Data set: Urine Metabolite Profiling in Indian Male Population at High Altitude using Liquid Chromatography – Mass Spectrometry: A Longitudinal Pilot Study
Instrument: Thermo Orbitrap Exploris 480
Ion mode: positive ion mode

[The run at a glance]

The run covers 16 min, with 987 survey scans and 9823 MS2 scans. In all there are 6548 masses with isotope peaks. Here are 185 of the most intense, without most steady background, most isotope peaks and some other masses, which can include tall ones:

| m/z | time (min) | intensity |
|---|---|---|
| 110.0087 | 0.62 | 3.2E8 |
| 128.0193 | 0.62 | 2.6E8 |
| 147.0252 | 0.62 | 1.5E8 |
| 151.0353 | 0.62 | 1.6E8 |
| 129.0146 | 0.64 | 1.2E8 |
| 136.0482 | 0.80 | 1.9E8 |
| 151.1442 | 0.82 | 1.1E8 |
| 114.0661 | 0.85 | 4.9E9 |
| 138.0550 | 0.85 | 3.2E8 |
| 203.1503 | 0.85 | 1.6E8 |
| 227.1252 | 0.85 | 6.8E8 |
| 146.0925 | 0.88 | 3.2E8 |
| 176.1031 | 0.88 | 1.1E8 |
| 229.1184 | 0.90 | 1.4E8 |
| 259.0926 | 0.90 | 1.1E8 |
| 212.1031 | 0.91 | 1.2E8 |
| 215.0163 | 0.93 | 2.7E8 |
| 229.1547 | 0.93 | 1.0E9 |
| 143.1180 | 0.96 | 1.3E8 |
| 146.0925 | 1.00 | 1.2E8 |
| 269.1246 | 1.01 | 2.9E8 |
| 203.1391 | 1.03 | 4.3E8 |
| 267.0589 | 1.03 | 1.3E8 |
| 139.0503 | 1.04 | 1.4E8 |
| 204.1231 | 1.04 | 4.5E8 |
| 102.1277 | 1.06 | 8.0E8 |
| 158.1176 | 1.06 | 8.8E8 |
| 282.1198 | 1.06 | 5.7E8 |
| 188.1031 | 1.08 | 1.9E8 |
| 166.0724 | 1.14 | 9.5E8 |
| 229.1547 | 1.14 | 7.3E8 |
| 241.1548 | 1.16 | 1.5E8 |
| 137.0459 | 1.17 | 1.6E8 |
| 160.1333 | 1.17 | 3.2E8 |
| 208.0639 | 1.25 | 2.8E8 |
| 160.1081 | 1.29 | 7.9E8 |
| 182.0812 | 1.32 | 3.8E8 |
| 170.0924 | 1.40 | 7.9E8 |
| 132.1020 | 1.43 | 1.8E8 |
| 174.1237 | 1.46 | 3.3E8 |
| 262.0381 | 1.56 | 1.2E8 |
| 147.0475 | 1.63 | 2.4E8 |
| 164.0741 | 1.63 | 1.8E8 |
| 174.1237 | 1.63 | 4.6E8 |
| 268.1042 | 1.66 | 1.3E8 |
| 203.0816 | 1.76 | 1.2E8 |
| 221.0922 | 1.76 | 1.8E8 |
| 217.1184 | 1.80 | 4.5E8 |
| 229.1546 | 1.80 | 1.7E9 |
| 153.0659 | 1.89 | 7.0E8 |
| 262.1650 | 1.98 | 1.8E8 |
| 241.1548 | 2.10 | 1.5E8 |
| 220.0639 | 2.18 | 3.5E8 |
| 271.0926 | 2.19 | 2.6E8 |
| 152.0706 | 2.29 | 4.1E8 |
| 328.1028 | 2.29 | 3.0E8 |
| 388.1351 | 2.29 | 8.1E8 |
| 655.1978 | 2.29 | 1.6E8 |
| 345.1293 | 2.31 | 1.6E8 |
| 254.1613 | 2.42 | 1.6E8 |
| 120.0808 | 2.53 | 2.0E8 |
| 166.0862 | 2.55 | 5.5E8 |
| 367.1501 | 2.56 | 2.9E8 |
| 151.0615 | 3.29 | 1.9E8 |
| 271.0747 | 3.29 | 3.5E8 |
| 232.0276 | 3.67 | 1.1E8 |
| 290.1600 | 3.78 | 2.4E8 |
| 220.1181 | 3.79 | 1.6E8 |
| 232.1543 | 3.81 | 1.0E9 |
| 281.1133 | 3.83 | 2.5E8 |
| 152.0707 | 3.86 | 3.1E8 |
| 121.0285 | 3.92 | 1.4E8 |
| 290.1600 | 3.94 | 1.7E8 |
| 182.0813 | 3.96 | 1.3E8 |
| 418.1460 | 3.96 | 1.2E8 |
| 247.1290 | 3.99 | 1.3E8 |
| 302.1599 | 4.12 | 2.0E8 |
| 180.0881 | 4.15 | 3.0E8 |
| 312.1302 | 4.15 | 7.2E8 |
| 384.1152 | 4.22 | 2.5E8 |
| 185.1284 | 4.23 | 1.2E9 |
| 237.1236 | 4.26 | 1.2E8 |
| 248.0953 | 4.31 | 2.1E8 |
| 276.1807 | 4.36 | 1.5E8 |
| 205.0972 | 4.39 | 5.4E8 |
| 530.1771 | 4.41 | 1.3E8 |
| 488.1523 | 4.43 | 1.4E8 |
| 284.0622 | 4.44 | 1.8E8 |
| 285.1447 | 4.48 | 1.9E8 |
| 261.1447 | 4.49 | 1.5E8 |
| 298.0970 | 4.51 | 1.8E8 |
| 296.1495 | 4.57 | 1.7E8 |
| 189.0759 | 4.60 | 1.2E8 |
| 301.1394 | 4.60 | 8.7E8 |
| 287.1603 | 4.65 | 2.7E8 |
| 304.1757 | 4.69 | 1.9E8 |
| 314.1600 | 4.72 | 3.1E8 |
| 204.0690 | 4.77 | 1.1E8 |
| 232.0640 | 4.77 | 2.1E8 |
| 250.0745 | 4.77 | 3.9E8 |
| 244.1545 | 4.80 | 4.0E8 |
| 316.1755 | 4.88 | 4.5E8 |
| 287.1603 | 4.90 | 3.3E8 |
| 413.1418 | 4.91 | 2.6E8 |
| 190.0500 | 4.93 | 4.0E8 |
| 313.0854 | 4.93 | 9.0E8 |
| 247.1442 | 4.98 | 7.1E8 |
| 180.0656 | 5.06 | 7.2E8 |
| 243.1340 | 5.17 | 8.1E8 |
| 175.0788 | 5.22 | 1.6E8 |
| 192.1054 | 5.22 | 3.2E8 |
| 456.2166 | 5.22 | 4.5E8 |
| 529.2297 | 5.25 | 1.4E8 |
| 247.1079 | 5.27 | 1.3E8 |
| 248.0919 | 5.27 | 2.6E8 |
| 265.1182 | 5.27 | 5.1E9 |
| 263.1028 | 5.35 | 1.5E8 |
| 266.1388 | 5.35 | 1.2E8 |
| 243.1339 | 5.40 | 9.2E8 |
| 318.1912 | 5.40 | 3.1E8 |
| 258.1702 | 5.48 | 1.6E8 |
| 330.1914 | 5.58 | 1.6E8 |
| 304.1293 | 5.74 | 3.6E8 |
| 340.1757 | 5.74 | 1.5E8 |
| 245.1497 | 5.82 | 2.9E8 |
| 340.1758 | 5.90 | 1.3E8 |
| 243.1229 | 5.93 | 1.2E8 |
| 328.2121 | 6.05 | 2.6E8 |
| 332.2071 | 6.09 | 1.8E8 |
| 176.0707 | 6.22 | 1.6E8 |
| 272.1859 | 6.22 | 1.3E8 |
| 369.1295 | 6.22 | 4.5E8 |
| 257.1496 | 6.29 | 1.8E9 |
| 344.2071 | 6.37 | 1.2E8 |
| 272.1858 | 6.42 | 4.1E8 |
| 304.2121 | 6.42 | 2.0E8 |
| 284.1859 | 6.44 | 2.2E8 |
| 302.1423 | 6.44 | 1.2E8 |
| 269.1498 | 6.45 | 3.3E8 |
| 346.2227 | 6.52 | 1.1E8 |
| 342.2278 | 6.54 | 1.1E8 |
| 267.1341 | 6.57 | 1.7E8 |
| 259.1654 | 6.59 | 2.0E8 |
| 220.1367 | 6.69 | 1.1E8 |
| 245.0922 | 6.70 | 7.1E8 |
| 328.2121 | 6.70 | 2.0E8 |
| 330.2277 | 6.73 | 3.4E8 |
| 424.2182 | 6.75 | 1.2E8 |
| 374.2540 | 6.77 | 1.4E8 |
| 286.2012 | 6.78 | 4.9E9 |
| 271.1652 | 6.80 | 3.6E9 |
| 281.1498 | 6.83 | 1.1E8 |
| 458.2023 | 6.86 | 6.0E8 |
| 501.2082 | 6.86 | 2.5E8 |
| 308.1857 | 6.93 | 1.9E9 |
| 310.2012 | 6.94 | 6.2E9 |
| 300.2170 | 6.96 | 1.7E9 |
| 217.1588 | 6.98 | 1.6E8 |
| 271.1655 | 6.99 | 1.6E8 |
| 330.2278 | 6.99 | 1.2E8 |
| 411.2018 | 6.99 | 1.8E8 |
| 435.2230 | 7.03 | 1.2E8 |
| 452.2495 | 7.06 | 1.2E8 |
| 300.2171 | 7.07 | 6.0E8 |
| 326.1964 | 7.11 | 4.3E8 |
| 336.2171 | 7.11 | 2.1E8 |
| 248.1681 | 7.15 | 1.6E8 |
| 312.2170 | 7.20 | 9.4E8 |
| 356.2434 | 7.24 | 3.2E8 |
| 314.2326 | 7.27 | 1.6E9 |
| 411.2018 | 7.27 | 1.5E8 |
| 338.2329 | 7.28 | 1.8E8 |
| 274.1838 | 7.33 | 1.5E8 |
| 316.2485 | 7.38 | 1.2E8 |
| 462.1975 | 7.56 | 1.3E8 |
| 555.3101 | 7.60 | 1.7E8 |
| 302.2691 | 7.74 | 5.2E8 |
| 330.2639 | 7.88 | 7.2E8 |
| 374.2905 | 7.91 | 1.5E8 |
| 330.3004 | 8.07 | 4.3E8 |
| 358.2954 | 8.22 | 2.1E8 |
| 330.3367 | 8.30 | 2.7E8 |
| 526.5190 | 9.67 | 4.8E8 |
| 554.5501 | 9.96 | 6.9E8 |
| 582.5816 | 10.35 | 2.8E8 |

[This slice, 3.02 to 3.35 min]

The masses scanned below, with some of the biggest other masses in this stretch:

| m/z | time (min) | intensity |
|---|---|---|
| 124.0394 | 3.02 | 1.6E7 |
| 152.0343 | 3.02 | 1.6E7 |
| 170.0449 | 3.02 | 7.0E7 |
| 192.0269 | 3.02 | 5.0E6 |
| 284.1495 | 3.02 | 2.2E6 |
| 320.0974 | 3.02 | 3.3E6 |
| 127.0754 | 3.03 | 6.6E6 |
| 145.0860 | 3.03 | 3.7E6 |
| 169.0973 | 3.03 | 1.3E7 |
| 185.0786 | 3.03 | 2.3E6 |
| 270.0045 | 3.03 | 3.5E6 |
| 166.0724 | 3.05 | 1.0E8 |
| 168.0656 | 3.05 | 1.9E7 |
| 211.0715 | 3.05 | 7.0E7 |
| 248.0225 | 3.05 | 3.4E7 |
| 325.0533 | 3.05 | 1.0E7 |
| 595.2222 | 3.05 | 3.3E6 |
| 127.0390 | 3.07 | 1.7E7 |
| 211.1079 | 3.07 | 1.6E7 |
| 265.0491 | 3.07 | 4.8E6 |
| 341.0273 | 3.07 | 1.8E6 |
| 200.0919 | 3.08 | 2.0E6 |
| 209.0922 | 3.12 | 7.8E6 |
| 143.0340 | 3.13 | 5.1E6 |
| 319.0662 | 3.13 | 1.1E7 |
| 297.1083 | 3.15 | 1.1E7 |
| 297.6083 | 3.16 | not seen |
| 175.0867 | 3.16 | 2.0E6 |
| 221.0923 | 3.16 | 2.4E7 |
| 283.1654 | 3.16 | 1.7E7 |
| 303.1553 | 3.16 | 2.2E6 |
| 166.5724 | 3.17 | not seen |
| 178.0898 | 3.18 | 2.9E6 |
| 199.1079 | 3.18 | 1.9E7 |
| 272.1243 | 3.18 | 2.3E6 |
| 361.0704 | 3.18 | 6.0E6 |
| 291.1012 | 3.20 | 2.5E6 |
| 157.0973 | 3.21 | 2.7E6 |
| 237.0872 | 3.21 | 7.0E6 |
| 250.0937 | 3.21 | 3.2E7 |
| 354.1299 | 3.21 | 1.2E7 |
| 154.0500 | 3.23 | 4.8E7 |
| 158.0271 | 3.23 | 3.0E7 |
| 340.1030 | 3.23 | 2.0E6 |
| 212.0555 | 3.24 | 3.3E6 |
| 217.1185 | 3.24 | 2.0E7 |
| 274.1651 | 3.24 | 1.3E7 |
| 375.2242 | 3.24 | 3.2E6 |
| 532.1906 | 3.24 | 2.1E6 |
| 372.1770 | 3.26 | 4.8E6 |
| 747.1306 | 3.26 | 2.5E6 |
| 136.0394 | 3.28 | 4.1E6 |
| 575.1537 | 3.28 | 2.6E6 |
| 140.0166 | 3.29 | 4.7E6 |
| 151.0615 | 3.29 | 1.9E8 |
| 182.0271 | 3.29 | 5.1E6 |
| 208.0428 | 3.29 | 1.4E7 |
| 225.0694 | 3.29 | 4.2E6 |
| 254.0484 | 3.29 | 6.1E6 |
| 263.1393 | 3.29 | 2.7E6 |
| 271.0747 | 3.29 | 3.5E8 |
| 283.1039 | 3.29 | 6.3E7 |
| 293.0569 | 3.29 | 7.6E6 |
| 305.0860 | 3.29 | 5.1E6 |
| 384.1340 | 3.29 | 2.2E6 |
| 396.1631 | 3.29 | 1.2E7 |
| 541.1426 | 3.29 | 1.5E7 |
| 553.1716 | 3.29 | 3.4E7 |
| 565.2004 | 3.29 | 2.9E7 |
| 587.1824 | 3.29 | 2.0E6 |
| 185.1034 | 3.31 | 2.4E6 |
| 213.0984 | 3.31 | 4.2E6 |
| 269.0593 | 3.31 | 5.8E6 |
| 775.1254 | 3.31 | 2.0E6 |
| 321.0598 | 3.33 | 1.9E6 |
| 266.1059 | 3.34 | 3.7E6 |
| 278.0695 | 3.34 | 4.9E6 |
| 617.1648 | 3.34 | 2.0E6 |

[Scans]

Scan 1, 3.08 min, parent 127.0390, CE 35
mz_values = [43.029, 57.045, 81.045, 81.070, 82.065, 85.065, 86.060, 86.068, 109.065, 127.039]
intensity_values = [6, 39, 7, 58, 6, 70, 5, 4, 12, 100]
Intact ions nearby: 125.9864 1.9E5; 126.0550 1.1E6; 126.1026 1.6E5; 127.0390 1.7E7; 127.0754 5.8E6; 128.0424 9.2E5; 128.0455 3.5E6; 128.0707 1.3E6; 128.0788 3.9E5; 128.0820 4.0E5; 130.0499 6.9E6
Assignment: Best ion formula, uncertain: C6H7O3+. Much of the strong signal is not assigned to this ion.

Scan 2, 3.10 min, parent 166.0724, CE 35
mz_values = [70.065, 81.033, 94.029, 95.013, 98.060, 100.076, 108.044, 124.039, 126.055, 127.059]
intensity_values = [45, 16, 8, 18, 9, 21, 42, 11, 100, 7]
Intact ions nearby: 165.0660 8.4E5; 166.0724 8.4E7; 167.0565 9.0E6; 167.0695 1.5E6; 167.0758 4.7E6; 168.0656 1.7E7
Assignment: The ion is C6H8N5O+. This scan alone may not settle the call.

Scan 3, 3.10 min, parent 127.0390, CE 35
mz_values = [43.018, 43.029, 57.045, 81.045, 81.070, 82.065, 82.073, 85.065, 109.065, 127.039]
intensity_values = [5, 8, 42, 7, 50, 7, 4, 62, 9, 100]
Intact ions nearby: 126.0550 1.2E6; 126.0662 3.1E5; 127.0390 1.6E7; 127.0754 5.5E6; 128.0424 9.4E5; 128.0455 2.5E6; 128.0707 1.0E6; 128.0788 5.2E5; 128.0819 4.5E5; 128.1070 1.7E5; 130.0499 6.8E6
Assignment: Best ion formula, uncertain: C6H7O3+. Much of the strong signal is not assigned to this ion.

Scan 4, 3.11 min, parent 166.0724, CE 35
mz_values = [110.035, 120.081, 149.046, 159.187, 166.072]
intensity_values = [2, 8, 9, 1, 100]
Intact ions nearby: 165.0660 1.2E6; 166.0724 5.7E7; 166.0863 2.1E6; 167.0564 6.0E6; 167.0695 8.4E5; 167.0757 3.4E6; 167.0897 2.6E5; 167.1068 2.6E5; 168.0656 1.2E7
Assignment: [M+H]+ of C6H7N5O; a weak lead is 1-Methylguanine, Cn1c(N)nc2nc[nH]c2c1=O or something close to it. Class: Imidazopyrimidines.
Possible structures for C6H7N5O [M+H]+ (probability): 1-Methylguanine, Cn1c(N)nc2nc[nH]c2c1=O: 38%; O6-MeG, COc1nc(N)nc2nc[nH]c12: 9%; 2-(methylamino)-1,7-dihydropurin-6-one, CNc1nc2nc[nH]c2c(=O)[nH]1: 4%; something else: 49%
Fragment ions: 110.035: C4H4N3O+ loss of C2H4N2; 149.046: C6H5N4O+ loss of NH3; 166.072: precursor

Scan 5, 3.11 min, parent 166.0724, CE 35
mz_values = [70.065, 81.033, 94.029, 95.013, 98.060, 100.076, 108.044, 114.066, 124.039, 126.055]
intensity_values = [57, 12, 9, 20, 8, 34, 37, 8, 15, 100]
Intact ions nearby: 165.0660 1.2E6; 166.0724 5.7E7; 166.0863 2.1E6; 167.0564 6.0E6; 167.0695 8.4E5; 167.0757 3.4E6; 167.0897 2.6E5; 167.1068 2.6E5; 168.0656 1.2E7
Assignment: The ion is C6H8N5O+. This scan alone may not settle the call.

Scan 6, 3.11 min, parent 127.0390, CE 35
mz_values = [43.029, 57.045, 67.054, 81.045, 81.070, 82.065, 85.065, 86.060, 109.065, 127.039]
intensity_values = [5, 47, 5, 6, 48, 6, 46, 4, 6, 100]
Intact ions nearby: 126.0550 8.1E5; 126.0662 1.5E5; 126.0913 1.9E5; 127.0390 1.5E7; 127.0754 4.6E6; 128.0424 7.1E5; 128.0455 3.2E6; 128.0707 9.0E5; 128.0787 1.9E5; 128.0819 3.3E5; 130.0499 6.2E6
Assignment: Best ion formula, uncertain: C6H7O3+. Much of the strong signal is not assigned to this ion.

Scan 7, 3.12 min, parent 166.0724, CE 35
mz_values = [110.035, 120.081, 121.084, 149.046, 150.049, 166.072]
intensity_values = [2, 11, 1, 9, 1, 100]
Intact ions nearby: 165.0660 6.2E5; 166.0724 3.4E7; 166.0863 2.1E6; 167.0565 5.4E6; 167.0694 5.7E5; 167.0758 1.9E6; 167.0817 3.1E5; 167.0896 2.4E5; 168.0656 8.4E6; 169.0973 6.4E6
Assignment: The ion is C6H8N5O+.

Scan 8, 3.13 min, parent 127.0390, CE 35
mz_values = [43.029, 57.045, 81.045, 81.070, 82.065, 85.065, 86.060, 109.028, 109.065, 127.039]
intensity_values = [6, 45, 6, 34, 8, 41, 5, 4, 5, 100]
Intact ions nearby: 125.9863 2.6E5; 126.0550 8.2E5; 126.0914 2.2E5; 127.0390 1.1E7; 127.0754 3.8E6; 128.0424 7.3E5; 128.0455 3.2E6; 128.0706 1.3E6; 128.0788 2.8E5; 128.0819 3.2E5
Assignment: Best ion formula, uncertain: C6H7O3+. Much of the strong signal is not assigned to this ion.

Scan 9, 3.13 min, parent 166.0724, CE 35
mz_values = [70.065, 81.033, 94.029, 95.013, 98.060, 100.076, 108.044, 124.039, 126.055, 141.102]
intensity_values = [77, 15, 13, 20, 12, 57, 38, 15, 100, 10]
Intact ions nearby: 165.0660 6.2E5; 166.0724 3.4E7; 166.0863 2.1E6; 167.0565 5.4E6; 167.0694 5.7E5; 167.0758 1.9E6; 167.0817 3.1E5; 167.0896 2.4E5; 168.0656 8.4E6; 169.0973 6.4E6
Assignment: The ion is C6H8N5O+. This scan alone may not settle the call.

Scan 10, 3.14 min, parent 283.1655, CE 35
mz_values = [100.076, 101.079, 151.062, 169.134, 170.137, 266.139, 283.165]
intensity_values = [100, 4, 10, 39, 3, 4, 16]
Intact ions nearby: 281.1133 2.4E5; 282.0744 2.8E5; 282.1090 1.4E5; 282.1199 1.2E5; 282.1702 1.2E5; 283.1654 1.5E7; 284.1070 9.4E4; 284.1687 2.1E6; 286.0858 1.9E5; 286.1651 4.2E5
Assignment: The ion is C14H23N2O4+.
Fragment ions: 100.076: C5H10NO+ loss of C9H13NO3; 169.134: C9H17N2O+ loss of C5H6O3; 283.165: precursor

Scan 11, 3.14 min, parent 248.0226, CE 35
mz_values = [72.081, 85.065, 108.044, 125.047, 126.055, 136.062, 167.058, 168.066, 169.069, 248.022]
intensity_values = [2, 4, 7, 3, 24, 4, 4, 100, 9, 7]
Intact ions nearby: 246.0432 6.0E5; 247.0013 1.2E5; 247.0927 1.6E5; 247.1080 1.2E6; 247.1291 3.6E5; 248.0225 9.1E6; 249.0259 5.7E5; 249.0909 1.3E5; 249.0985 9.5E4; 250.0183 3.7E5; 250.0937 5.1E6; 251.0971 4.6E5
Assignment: Ion C8H10NO6S+, likely [M+H]+ of C8H9NO6S; structure open. Class: Organic sulfuric acids and derivatives.
Fragment ions: 108.044: C6H6NO+ loss of C2H4O5S; 126.055: C6H8NO2+ loss of C2H2O4S; 168.066: C8H10NO3+ loss of SO3; 248.022: precursor

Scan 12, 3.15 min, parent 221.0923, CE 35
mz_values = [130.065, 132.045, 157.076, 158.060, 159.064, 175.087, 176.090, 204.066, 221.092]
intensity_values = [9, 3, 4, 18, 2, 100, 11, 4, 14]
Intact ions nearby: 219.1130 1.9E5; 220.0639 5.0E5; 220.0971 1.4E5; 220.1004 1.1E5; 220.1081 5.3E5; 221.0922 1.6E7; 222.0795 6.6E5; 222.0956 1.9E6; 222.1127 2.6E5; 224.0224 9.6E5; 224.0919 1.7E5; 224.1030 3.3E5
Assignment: Ion C11H13N2O3+, likely [M+H]+ of C11H12N2O3; structure open. Class: Indoles and derivatives.
Possible structures for C11H12N2O3 [M+H]+ (probability): Oxindolylalanine, NC(CC1C(=O)Nc2ccccc21)C(=O)O: 53%; O=C(O)C1CC2c3ccccc3NOC2N1: 4%; 2-(3-amino-2-oxo-3,4-dihydro-1H-quinolin-4-yl)acetic acid, NC1C(=O)Nc2ccccc2C1CC(=O)O: 4%; O=C(O)C1CC2(O)c3ccccc3NC2N1: 3%; something else: 36%
Fragment ions: 130.065: C9H8N+ loss of C2H5NO3; 157.076: C10H9N2+ loss of CH2O2 + H2O; 158.060: C10H8NO+ loss of CH5NO2; 175.087: C10H11N2O+ loss of CH2O2; 221.092: precursor

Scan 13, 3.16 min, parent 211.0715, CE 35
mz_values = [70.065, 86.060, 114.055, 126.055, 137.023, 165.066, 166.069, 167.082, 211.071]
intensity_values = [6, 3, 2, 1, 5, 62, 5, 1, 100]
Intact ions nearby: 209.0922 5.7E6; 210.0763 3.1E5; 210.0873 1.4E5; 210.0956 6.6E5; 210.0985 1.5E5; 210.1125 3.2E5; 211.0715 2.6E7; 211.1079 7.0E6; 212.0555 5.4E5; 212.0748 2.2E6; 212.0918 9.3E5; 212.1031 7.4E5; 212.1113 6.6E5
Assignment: Ion C9H11N2O4+, likely [M+H]+ of C9H10N2O4; structure open. Class: Carboxylic acids and derivatives.
Fragment ions: 70.065: C4H8N+ loss of C5H3NO4; 86.060: C4H8NO+ loss of C5H3NO3; 137.023: C7H5O3+ loss of C2H6N2O; 165.066: C8H9N2O2+ loss of CH2O2; 211.071: precursor

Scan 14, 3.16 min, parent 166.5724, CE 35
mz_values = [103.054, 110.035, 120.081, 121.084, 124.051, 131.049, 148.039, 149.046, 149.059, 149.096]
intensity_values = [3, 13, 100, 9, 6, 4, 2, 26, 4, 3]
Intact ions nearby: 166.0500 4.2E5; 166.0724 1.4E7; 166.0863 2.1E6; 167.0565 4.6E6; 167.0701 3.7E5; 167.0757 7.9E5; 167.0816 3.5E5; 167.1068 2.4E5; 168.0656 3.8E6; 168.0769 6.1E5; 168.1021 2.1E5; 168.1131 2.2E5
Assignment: Unknown.

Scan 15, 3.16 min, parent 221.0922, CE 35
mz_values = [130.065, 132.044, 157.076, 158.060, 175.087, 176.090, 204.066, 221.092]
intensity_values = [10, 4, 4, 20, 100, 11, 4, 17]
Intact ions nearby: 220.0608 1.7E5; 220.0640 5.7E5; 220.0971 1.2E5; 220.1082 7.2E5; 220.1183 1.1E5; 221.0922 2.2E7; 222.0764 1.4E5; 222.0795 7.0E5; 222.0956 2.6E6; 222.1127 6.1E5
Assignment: Ion C11H13N2O3+, likely [M+H]+ of C11H12N2O3; structure open. Class: Indoles and derivatives.
Possible structures for C11H12N2O3 [M+H]+ (probability): Oxindolylalanine, NC(CC1C(=O)Nc2ccccc21)C(=O)O: 53%; O=C(O)C1CC2c3ccccc3NOC2N1: 4%; 2-(3-amino-2-oxo-3,4-dihydro-1H-quinolin-4-yl)acetic acid, NC1C(=O)Nc2ccccc2C1CC(=O)O: 4%; O=C(O)C1CC2(O)c3ccccc3NC2N1: 3%; something else: 36%
Fragment ions: 130.065: C9H8N+ loss of C2H5NO3; 132.044: C8H6NO+ loss of C3H7NO2; 157.076: C10H9N2+ loss of CH2O2 + H2O; 158.060: C10H8NO+ loss of CH5NO2; 175.087: C10H11N2O+ loss of CH2O2; 221.092: precursor

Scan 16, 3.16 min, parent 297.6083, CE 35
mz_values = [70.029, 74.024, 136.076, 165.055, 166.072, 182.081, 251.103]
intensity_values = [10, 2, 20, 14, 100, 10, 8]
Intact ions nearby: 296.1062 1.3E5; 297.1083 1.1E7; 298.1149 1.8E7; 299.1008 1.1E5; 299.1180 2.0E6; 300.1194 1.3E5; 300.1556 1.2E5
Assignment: Low-mass fragments fit 70.029 C3H4NO+.

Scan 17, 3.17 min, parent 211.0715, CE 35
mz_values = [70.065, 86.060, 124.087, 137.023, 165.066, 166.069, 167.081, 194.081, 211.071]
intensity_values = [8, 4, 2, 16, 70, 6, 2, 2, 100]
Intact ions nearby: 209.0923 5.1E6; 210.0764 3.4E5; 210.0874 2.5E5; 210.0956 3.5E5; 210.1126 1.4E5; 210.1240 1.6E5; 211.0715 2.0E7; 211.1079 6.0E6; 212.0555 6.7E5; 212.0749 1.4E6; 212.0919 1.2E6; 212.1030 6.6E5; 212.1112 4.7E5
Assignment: Ion C9H11N2O4+, likely [M+H]+ of C9H10N2O4; structure open. Class: Carboxylic acids and derivatives.
Fragment ions: 70.065: C4H8N+ loss of C5H3NO4; 86.060: C4H8NO+ loss of C5H3NO3; 137.023: C7H5O3+ loss of C2H6N2O; 165.066: C8H9N2O2+ loss of CH2O2; 211.071: precursor

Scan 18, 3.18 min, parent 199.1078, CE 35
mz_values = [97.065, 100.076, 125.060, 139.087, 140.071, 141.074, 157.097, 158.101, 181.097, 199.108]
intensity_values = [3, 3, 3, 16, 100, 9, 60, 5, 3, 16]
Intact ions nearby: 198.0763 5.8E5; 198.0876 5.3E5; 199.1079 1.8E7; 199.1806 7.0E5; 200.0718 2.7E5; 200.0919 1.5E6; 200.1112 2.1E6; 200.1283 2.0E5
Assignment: Ion C9H15N2O3+, likely [M+H]+ of C9H14N2O3; structure open.
Fragment ions: 139.087: C7H11N2O+ loss of C2H4O2; 140.071: C7H10NO2+ loss of C2H5NO; 157.097: C7H13N2O2+ loss of C2H2O; 199.108: precursor

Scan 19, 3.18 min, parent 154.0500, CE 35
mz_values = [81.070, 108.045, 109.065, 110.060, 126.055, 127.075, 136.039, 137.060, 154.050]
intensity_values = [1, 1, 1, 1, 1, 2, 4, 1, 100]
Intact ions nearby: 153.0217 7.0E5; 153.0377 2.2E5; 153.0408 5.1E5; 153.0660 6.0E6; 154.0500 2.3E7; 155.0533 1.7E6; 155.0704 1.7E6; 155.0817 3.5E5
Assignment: Ion C7H8NO3+, likely [M+H]+ of C7H7NO3; structure open.
Possible structures for C7H7NO3 [M+H]+ (probability): 5-Aminosalicylic acid, Nc1ccc(O)c(C(=O)O)c1: 38%; Iso-maleimycin, O=C1NC(=O)C2=C1CC(O)C2: 7%; 3-amino-4-hydroxybenzoic acid, Nc1cc(C(=O)O)ccc1O: 3%; something else: 52%
Fragment ions: 108.045: C6H6NO+ loss of CH2O2; 110.060: C6H8NO+ loss of CO2; 126.055: C6H8NO2+ loss of CO; 136.039: C7H6NO2+ loss of H2O; 154.050: precursor

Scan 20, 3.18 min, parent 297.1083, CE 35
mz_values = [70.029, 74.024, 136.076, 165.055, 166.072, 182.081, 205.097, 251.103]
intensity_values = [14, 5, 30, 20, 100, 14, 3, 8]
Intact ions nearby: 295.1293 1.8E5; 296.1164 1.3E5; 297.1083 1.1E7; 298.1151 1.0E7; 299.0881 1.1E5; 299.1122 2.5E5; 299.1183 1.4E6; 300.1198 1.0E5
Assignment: Low-mass fragments fit 166.072 C6H8N5O+, 136.076 C8H10NO+, 70.029 C3H4NO+.

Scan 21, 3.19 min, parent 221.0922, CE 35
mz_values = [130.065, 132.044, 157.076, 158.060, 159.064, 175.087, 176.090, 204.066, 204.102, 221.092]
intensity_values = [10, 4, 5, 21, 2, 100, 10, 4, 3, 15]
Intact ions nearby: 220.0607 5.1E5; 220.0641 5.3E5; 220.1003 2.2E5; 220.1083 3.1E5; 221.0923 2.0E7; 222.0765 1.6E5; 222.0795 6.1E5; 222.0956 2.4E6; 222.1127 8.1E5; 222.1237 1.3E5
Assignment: Ion C11H13N2O3+, likely [M+H]+ of C11H12N2O3; structure open. Class: Indoles and derivatives.
Possible structures for C11H12N2O3 [M+H]+ (probability): Oxindolylalanine, NC(CC1C(=O)Nc2ccccc21)C(=O)O: 53%; O=C(O)C1CC2c3ccccc3NOC2N1: 4%; 2-(3-amino-2-oxo-3,4-dihydro-1H-quinolin-4-yl)acetic acid, NC1C(=O)Nc2ccccc2C1CC(=O)O: 4%; O=C(O)C1CC2(O)c3ccccc3NC2N1: 3%; something else: 36%
Fragment ions: 130.065: C9H8N+ loss of C2H5NO3; 132.044: C8H6NO+ loss of C3H7NO2; 157.076: C10H9N2+ loss of CH2O2 + H2O; 158.060: C10H8NO+ loss of CH5NO2; 175.087: C10H11N2O+ loss of CH2O2; 204.066: C11H10NO3+ loss of NH3; 221.092: precursor

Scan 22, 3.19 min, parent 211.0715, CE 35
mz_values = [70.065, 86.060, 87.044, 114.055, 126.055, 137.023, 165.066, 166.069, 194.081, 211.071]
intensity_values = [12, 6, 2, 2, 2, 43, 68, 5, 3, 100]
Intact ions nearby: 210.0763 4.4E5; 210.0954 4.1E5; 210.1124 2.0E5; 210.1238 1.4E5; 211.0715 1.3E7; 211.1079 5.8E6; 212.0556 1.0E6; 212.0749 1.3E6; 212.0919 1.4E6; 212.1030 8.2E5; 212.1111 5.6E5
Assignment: Ion C9H11N2O4+, likely [M+H]+ of C9H10N2O4; structure open. Class: Carboxylic acids and derivatives.
Fragment ions: 70.065: C4H8N+ loss of C5H3NO4; 86.060: C4H8NO+ loss of C5H3NO3; 137.023: C7H5O3+ loss of C2H6N2O; 165.066: C8H9N2O2+ loss of CH2O2; 211.071: precursor

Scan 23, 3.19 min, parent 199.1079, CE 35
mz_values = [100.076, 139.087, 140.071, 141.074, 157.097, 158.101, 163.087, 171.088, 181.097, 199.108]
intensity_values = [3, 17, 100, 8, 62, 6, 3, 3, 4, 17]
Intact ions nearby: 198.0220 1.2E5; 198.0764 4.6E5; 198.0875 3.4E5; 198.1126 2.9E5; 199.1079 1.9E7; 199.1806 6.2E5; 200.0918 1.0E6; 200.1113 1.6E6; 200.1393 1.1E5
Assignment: Ion C9H15N2O3+, likely [M+H]+ of C9H14N2O3; structure open.
Fragment ions: 139.087: C7H11N2O+ loss of C2H4O2; 140.071: C7H10NO2+ loss of C2H5NO; 157.097: C7H13N2O2+ loss of C2H2O; 199.108: precursor

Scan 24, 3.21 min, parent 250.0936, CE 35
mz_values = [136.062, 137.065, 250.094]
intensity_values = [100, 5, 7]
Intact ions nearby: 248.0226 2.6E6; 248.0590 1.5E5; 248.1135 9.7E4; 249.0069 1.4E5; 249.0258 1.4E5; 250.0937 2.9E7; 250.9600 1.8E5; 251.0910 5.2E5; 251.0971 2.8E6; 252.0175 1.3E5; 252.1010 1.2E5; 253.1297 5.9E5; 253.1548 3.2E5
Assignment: The ion is C10H12N5O3+.
Fragment ions: 136.062: C5H6N5+ loss of C5H6O3; 250.094: precursor

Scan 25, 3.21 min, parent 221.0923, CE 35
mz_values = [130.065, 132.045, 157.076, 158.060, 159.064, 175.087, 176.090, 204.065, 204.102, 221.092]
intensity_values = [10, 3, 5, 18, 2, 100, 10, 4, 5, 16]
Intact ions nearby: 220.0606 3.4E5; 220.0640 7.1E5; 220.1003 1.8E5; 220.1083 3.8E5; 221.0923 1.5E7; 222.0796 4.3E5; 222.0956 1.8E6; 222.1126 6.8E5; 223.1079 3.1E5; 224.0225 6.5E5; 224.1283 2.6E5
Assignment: Ion C11H13N2O3+, likely [M+H]+ of C11H12N2O3; structure open. Class: Indoles and derivatives.
Possible structures for C11H12N2O3 [M+H]+ (probability): Oxindolylalanine, NC(CC1C(=O)Nc2ccccc21)C(=O)O: 53%; O=C(O)C1CC2c3ccccc3NOC2N1: 4%; 2-(3-amino-2-oxo-3,4-dihydro-1H-quinolin-4-yl)acetic acid, NC1C(=O)Nc2ccccc2C1CC(=O)O: 4%; O=C(O)C1CC2(O)c3ccccc3NC2N1: 3%; something else: 36%
Fragment ions: 130.065: C9H8N+ loss of C2H5NO3; 157.076: C10H9N2+ loss of CH2O2 + H2O; 158.060: C10H8NO+ loss of CH5NO2; 175.087: C10H11N2O+ loss of CH2O2; 204.065: C11H10NO3+ loss of NH3; 221.092: precursor

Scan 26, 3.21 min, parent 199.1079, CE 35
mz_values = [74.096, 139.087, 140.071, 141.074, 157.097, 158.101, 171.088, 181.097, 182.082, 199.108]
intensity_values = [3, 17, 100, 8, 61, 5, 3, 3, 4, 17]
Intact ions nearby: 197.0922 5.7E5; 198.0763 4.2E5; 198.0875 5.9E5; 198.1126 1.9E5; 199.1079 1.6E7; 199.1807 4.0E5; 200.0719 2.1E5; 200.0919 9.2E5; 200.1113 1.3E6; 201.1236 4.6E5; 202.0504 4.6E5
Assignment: Ion C9H15N2O3+, likely [M+H]+ of C9H14N2O3; structure open.
Fragment ions: 139.087: C7H11N2O+ loss of C2H4O2; 140.071: C7H10NO2+ loss of C2H5NO; 157.097: C7H13N2O2+ loss of C2H2O; 199.108: precursor

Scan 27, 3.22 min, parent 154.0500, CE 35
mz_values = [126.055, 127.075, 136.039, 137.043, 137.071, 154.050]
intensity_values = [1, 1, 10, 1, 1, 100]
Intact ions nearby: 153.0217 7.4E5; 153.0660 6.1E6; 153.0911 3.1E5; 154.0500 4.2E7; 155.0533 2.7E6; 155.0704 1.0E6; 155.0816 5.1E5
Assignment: The ion is C7H8NO3+.
Possible structures for C7H7NO3 [M+H]+ (probability): 3-Hydroxyanthranilic acid, Nc1c(O)cccc1C(=O)O: 6%; 5-Aminosalicylic acid, Nc1ccc(O)c(C(=O)O)c1: 5%; 4-aminosalicylic acid, Nc1ccc(C(=O)O)c(O)c1: 3%; 3-amino-4-hydroxybenzoic acid, Nc1cc(C(=O)O)ccc1O: 3%; something else: 83%
Fragment ions: 126.055: C6H8NO2+ loss of CO; 136.039: C7H6NO2+ loss of H2O; 154.050: precursor

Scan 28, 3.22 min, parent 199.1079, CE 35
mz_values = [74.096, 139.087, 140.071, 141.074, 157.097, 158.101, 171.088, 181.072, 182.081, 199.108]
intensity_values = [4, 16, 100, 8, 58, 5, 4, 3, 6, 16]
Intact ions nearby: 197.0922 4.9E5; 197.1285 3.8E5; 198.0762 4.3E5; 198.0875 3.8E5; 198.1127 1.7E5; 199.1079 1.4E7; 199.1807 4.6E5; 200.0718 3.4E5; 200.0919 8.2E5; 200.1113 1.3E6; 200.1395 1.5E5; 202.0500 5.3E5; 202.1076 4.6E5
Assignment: Ion C9H15N2O3+, likely [M+H]+ of C9H14N2O3; structure open.
Fragment ions: 139.087: C7H11N2O+ loss of C2H4O2; 140.071: C7H10NO2+ loss of C2H5NO; 157.097: C7H13N2O2+ loss of C2H2O; 182.081: C9H12NO3+ loss of NH3; 199.108: precursor

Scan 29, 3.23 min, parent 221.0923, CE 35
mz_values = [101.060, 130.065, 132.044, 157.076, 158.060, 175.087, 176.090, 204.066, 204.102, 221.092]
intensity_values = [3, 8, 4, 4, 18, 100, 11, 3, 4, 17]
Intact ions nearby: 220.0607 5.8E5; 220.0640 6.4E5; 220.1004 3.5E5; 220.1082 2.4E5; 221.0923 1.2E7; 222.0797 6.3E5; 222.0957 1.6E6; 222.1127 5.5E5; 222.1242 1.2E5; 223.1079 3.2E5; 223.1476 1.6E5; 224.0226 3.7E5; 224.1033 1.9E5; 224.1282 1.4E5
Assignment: Ion C11H13N2O3+, likely [M+H]+ of C11H12N2O3; structure open.
Possible structures for C11H12N2O3 [M+H]+ (probability): Oxindolylalanine, NC(CC1C(=O)Nc2ccccc21)C(=O)O: 53%; O=C(O)C1CC2c3ccccc3NOC2N1: 4%; 2-(3-amino-2-oxo-3,4-dihydro-1H-quinolin-4-yl)acetic acid, NC1C(=O)Nc2ccccc2C1CC(=O)O: 4%; O=C(O)C1CC2(O)c3ccccc3NC2N1: 3%; something else: 36%
Fragment ions: 130.065: C9H8N+ loss of C2H5NO3; 157.076: C10H9N2+ loss of CH2O2 + H2O; 158.060: C10H8NO+ loss of CH5NO2; 175.087: C10H11N2O+ loss of CH2O2; 221.092: precursor

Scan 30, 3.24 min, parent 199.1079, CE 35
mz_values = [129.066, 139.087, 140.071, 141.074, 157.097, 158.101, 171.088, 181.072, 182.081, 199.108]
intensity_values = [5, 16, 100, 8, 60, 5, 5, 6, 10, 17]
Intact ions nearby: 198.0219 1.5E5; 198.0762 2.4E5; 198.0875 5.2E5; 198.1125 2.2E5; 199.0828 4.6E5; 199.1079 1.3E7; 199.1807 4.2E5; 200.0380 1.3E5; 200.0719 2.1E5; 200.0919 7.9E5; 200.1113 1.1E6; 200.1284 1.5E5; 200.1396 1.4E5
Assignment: Ion C9H15N2O3+, likely [M+H]+ of C9H14N2O3; structure open.
Fragment ions: 129.066: C5H9N2O2+ loss of C4H6O; 139.087: C7H11N2O+ loss of C2H4O2; 140.071: C7H10NO2+ loss of C2H5NO; 157.097: C7H13N2O2+ loss of C2H2O; 182.081: C9H12NO3+ loss of NH3; 199.108: precursor

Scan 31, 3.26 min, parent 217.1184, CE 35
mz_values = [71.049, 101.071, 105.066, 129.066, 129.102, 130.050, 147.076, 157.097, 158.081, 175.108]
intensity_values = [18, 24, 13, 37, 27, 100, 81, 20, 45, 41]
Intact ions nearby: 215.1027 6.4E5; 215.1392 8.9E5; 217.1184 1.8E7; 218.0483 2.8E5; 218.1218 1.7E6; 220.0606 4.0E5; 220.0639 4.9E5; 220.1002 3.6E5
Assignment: Ion C9H17N2O4+, likely [M+H]+ of C9H16N2O4; structure open. Class: Carboxylic acids and derivatives.
Fragment ions: 71.049: C4H7O+ loss of C5H10N2O3; 101.071: C4H9N2O+ loss of C5H8O3; 105.066: C3H9N2O2+ loss of C6H8O2; 129.066: C5H9N2O2+ loss of C4H8O2; 129.102: C6H13N2O+ loss of C3H4O3; 130.050: C5H8NO3+ loss of C4H9NO; 147.076: C5H11N2O3+ loss of C4H6O; 157.097: C7H13N2O2+ loss of C2H4O2; 158.081: C7H12NO3+ loss of C2H5NO; 175.108: C7H15N2O3+ loss of C2H2O

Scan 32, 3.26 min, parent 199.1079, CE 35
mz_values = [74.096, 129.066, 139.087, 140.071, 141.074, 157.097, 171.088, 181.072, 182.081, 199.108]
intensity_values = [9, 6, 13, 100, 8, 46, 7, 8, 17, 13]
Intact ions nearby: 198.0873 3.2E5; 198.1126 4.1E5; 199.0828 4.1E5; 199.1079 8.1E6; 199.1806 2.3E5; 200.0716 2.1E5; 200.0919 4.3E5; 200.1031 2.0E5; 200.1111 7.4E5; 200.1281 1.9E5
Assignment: Ion C9H15N2O3+, likely [M+H]+ of C9H14N2O3; structure open.
Fragment ions: 74.096: C4H12N+ loss of C5H3NO3; 129.066: C5H9N2O2+ loss of C4H6O; 139.087: C7H11N2O+ loss of C2H4O2; 140.071: C7H10NO2+ loss of C2H5NO; 157.097: C7H13N2O2+ loss of C2H2O; 182.081: C9H12NO3+ loss of NH3; 199.108: precursor

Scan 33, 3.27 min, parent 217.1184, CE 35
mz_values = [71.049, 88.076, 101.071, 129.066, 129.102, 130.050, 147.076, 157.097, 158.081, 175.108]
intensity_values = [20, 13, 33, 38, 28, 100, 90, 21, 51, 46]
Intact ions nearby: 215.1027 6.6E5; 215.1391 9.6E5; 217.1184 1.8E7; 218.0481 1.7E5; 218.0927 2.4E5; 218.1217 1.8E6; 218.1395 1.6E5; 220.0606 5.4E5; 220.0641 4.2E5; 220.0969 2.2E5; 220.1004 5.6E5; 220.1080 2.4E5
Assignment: Ion C9H17N2O4+, likely [M+H]+ of C9H16N2O4; structure open. Class: Carboxylic acids and derivatives.
Fragment ions: 71.049: C4H7O+ loss of C5H10N2O3; 88.076: C4H10NO+ loss of C5H7NO3; 101.071: C4H9N2O+ loss of C5H8O3; 129.066: C5H9N2O2+ loss of C4H8O2; 129.102: C6H13N2O+ loss of C3H4O3; 130.050: C5H8NO3+ loss of C4H9NO; 147.076: C5H11N2O3+ loss of C4H6O; 157.097: C7H13N2O2+ loss of C2H4O2; 158.081: C7H12NO3+ loss of C2H5NO; 175.108: C7H15N2O3+ loss of C2H2O

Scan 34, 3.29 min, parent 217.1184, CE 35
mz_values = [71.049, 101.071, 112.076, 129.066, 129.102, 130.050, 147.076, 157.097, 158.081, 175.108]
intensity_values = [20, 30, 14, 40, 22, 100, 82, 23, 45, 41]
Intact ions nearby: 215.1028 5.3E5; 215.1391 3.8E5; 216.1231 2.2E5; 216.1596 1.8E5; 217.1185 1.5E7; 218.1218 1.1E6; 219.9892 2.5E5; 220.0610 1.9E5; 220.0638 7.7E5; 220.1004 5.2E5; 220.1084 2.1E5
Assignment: Ion C9H17N2O4+, likely [M+H]+ of C9H16N2O4; structure open. Class: Carboxylic acids and derivatives.
Fragment ions: 71.049: C4H7O+ loss of C5H10N2O3; 101.071: C4H9N2O+ loss of C5H8O3; 112.076: C6H10NO+ loss of C3H7NO3; 129.066: C5H9N2O2+ loss of C4H8O2; 129.102: C6H13N2O+ loss of C3H4O3; 130.050: C5H8NO3+ loss of C4H9NO; 147.076: C5H11N2O3+ loss of C4H6O; 157.097: C7H13N2O2+ loss of C2H4O2; 158.081: C7H12NO3+ loss of C2H5NO; 175.108: C7H15N2O3+ loss of C2H2O

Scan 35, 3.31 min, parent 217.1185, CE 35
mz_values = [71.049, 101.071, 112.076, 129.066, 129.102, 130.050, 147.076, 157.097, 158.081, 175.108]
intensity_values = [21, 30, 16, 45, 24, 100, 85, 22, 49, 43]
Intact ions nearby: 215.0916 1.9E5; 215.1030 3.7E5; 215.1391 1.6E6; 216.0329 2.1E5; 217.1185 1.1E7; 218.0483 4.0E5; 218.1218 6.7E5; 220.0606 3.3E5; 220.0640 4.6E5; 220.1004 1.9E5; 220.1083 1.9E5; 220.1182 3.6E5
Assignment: Ion C9H17N2O4+, likely [M+H]+ of C9H16N2O4; structure open. Class: Carboxylic acids and derivatives.
Fragment ions: 71.049: C4H7O+ loss of C5H10N2O3; 101.071: C4H9N2O+ loss of C5H8O3; 112.076: C6H10NO+ loss of C3H7NO3; 129.066: C5H9N2O2+ loss of C4H8O2; 129.102: C6H13N2O+ loss of C3H4O3; 130.050: C5H8NO3+ loss of C4H9NO; 147.076: C5H11N2O3+ loss of C4H6O; 157.097: C7H13N2O2+ loss of C2H4O2; 158.081: C7H12NO3+ loss of C2H5NO; 175.108: C7H15N2O3+ loss of C2H2O

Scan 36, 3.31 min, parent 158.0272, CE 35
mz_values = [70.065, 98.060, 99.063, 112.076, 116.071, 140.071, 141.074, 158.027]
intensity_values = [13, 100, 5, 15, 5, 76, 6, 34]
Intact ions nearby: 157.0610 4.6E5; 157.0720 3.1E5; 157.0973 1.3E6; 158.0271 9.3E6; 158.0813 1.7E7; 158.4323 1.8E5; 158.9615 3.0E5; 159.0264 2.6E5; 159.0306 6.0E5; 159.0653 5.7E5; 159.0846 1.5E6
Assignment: Best ion formula, uncertain: C6H8NO2S+. The spectrum may be mixed.
Possible structures for C6H7NO2S [M+H]+ (probability): Cc1ncsc1CC(=O)O: 21%; something else: 79%
Fragment ions: 70.065: C4H8N+ loss of C2O2S; 98.060: C5H8NO+ loss of COS; 158.027: precursor

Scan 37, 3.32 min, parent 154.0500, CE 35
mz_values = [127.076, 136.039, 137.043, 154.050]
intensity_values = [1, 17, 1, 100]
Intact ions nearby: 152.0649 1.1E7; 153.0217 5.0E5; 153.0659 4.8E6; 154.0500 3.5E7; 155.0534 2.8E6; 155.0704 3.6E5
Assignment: The ion is C7H8NO3+.
Possible structures for C7H7NO3 [M+H]+ (probability): 3-Hydroxyanthranilic acid, Nc1c(O)cccc1C(=O)O: 6%; 5-Aminosalicylic acid, Nc1ccc(O)c(C(=O)O)c1: 5%; 4-aminosalicylic acid, Nc1ccc(C(=O)O)c(O)c1: 3%; 3-amino-4-hydroxybenzoic acid, Nc1cc(C(=O)O)ccc1O: 3%; something else: 83%
Fragment ions: 136.039: C7H6NO2+ loss of H2O; 154.050: precursor

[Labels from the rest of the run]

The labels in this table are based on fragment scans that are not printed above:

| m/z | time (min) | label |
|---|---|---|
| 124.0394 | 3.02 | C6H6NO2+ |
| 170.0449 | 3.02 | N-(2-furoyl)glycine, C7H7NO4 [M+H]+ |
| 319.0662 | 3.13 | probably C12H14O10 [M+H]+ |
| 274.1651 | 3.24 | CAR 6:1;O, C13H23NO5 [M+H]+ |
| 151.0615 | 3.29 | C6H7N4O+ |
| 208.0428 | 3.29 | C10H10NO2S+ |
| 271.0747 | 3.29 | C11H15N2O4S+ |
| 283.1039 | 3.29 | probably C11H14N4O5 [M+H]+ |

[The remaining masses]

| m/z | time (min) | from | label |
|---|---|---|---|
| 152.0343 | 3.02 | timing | probably [M+H-H2O]+ of the molecule that gives 170.0449 (N-(2-furoyl)glycine) |
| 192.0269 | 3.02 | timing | probably [M+Na]+ of the molecule that gives 170.0449 (N-(2-furoyl)glycine) |
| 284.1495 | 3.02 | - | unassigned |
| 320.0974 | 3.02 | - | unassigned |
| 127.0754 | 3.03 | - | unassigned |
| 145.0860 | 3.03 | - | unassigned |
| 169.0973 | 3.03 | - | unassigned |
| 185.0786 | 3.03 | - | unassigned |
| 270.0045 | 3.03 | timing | probably [M+Na]+ of the molecule that gives 248.0225 (C8H9NO6S) |
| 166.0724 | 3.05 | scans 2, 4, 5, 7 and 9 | tentatively 1-Methylguanine or an isomer, C6H7N5O [M+H]+ |
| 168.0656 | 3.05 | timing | probably an in-source fragment of the molecule that gives 248.0225 (C8H9NO6S) |
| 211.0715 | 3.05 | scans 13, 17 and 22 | probably C9H10N2O4 [M+H]+ |
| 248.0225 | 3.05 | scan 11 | probably C8H9NO6S [M+H]+ |
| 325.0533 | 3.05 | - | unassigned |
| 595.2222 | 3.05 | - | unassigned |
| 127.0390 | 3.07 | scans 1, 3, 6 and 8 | tentatively C6H7O3+ (the spectrum may be mixed) |
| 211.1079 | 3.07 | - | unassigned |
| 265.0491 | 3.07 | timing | probably [M+NH4]+ of the molecule that gives 248.0225 (C8H9NO6S) |
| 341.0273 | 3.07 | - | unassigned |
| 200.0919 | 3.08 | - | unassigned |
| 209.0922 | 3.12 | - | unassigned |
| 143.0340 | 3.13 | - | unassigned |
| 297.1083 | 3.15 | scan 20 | unassigned |
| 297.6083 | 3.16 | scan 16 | unassigned |
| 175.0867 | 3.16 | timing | probably an in-source fragment of the molecule that gives 221.0923 (C11H12N2O3) |
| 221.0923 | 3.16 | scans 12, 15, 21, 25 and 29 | probably C11H12N2O3 [M+H]+ |
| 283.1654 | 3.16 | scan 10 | C14H23N2O4+ |
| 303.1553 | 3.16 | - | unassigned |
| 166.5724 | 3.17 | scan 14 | unassigned |
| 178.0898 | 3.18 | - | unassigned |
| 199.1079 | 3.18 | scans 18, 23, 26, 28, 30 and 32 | probably C9H14N2O3 [M+H]+ |
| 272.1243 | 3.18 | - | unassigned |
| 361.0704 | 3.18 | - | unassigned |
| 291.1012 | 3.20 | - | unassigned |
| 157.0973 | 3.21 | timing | probably an in-source fragment of the molecule that gives 217.1185 (C9H16N2O4) |
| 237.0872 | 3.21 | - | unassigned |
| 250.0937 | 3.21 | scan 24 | C10H12N5O3+ |
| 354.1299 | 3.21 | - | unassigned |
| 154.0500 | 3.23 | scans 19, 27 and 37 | probably C7H7NO3 [M+H]+ |
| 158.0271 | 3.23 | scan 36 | tentatively C6H8NO2S+ (the spectrum may be mixed) |
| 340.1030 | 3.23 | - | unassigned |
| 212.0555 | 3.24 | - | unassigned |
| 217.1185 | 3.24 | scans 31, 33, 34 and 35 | probably C9H16N2O4 [M+H]+ |
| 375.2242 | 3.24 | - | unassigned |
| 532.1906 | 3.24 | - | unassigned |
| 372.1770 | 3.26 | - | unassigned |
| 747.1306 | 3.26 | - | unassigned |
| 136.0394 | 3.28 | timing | probably [M+H-H2O]+ of the molecule that gives 154.0500 (C7H7NO3) |
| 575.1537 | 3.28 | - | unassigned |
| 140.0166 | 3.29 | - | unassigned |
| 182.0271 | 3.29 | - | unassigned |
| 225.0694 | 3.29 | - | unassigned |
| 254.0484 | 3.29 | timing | probably [M+H-NH3]+ of the molecule that gives 271.0747 (C11H14N2O4S) |
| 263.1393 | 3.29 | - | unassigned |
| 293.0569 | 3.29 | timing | probably [M+Na]+ of the molecule that gives 271.0747 (C11H14N2O4S) |
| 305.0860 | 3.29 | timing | probably [M+Na]+ of the molecule that gives 283.1039 (C11H14N4O5) |
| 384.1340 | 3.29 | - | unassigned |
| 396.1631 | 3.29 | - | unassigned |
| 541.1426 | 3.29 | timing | probably [2M+H]+ of the molecule that gives 271.0747 (C11H14N2O4S) |
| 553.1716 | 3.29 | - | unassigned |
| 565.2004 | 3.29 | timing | probably [2M+H]+ of the molecule that gives 283.1039 (C11H14N4O5) |
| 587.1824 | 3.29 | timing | probably [2M+Na]+ of the molecule that gives 283.1039 (C11H14N4O5) |
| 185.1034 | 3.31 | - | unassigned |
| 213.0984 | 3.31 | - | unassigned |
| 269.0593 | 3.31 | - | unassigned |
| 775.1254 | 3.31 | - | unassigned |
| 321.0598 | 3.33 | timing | probably [M+K]+ of the molecule that gives 283.1039 (C11H14N4O5) |
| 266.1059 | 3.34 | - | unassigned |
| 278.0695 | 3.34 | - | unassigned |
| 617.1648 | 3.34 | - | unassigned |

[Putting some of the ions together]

- At 3.02 min, 3 masses probably come from one molecule, N-(2-furoyl)glycine (C7H7NO4): 170.0449 [M+H]+, 192.0269 [M+Na]+ and 152.0343 [M+H-H2O]+.
- At 3.05 min, 4 masses probably come from one molecule, C8H9NO6S: 248.0225 [M+H]+, 270.0045 [M+Na]+, 265.0491 [M+NH4]+ and 168.0656 fragment.
- At 3.16 min, 2 masses probably come from one molecule, C11H12N2O3: 221.0923 [M+H]+ and 175.0867 fragment.
- At 3.23 min, 2 masses probably come from one molecule, C7H7NO3: 154.0500 [M+H]+ and 136.0394 [M+H-H2O]+.
- At 3.24 min, 2 masses probably come from one molecule, C9H16N2O4: 217.1185 [M+H]+ and 157.0973 fragment.
- At 3.29 min, 5 masses probably come from one molecule, C11H14N4O5: 283.1039 [M+H]+, 305.0860 [M+Na]+, 321.0598 [M+K]+, 565.2004 [2M+H]+ and 587.1824 [2M+Na]+.
- At 3.29 min, 4 masses probably come from one molecule, C11H14N2O4S: 271.0747 [M+H]+, 293.0569 [M+Na]+, 541.1426 [2M+H]+ and 254.0484 [M+H-NH3]+.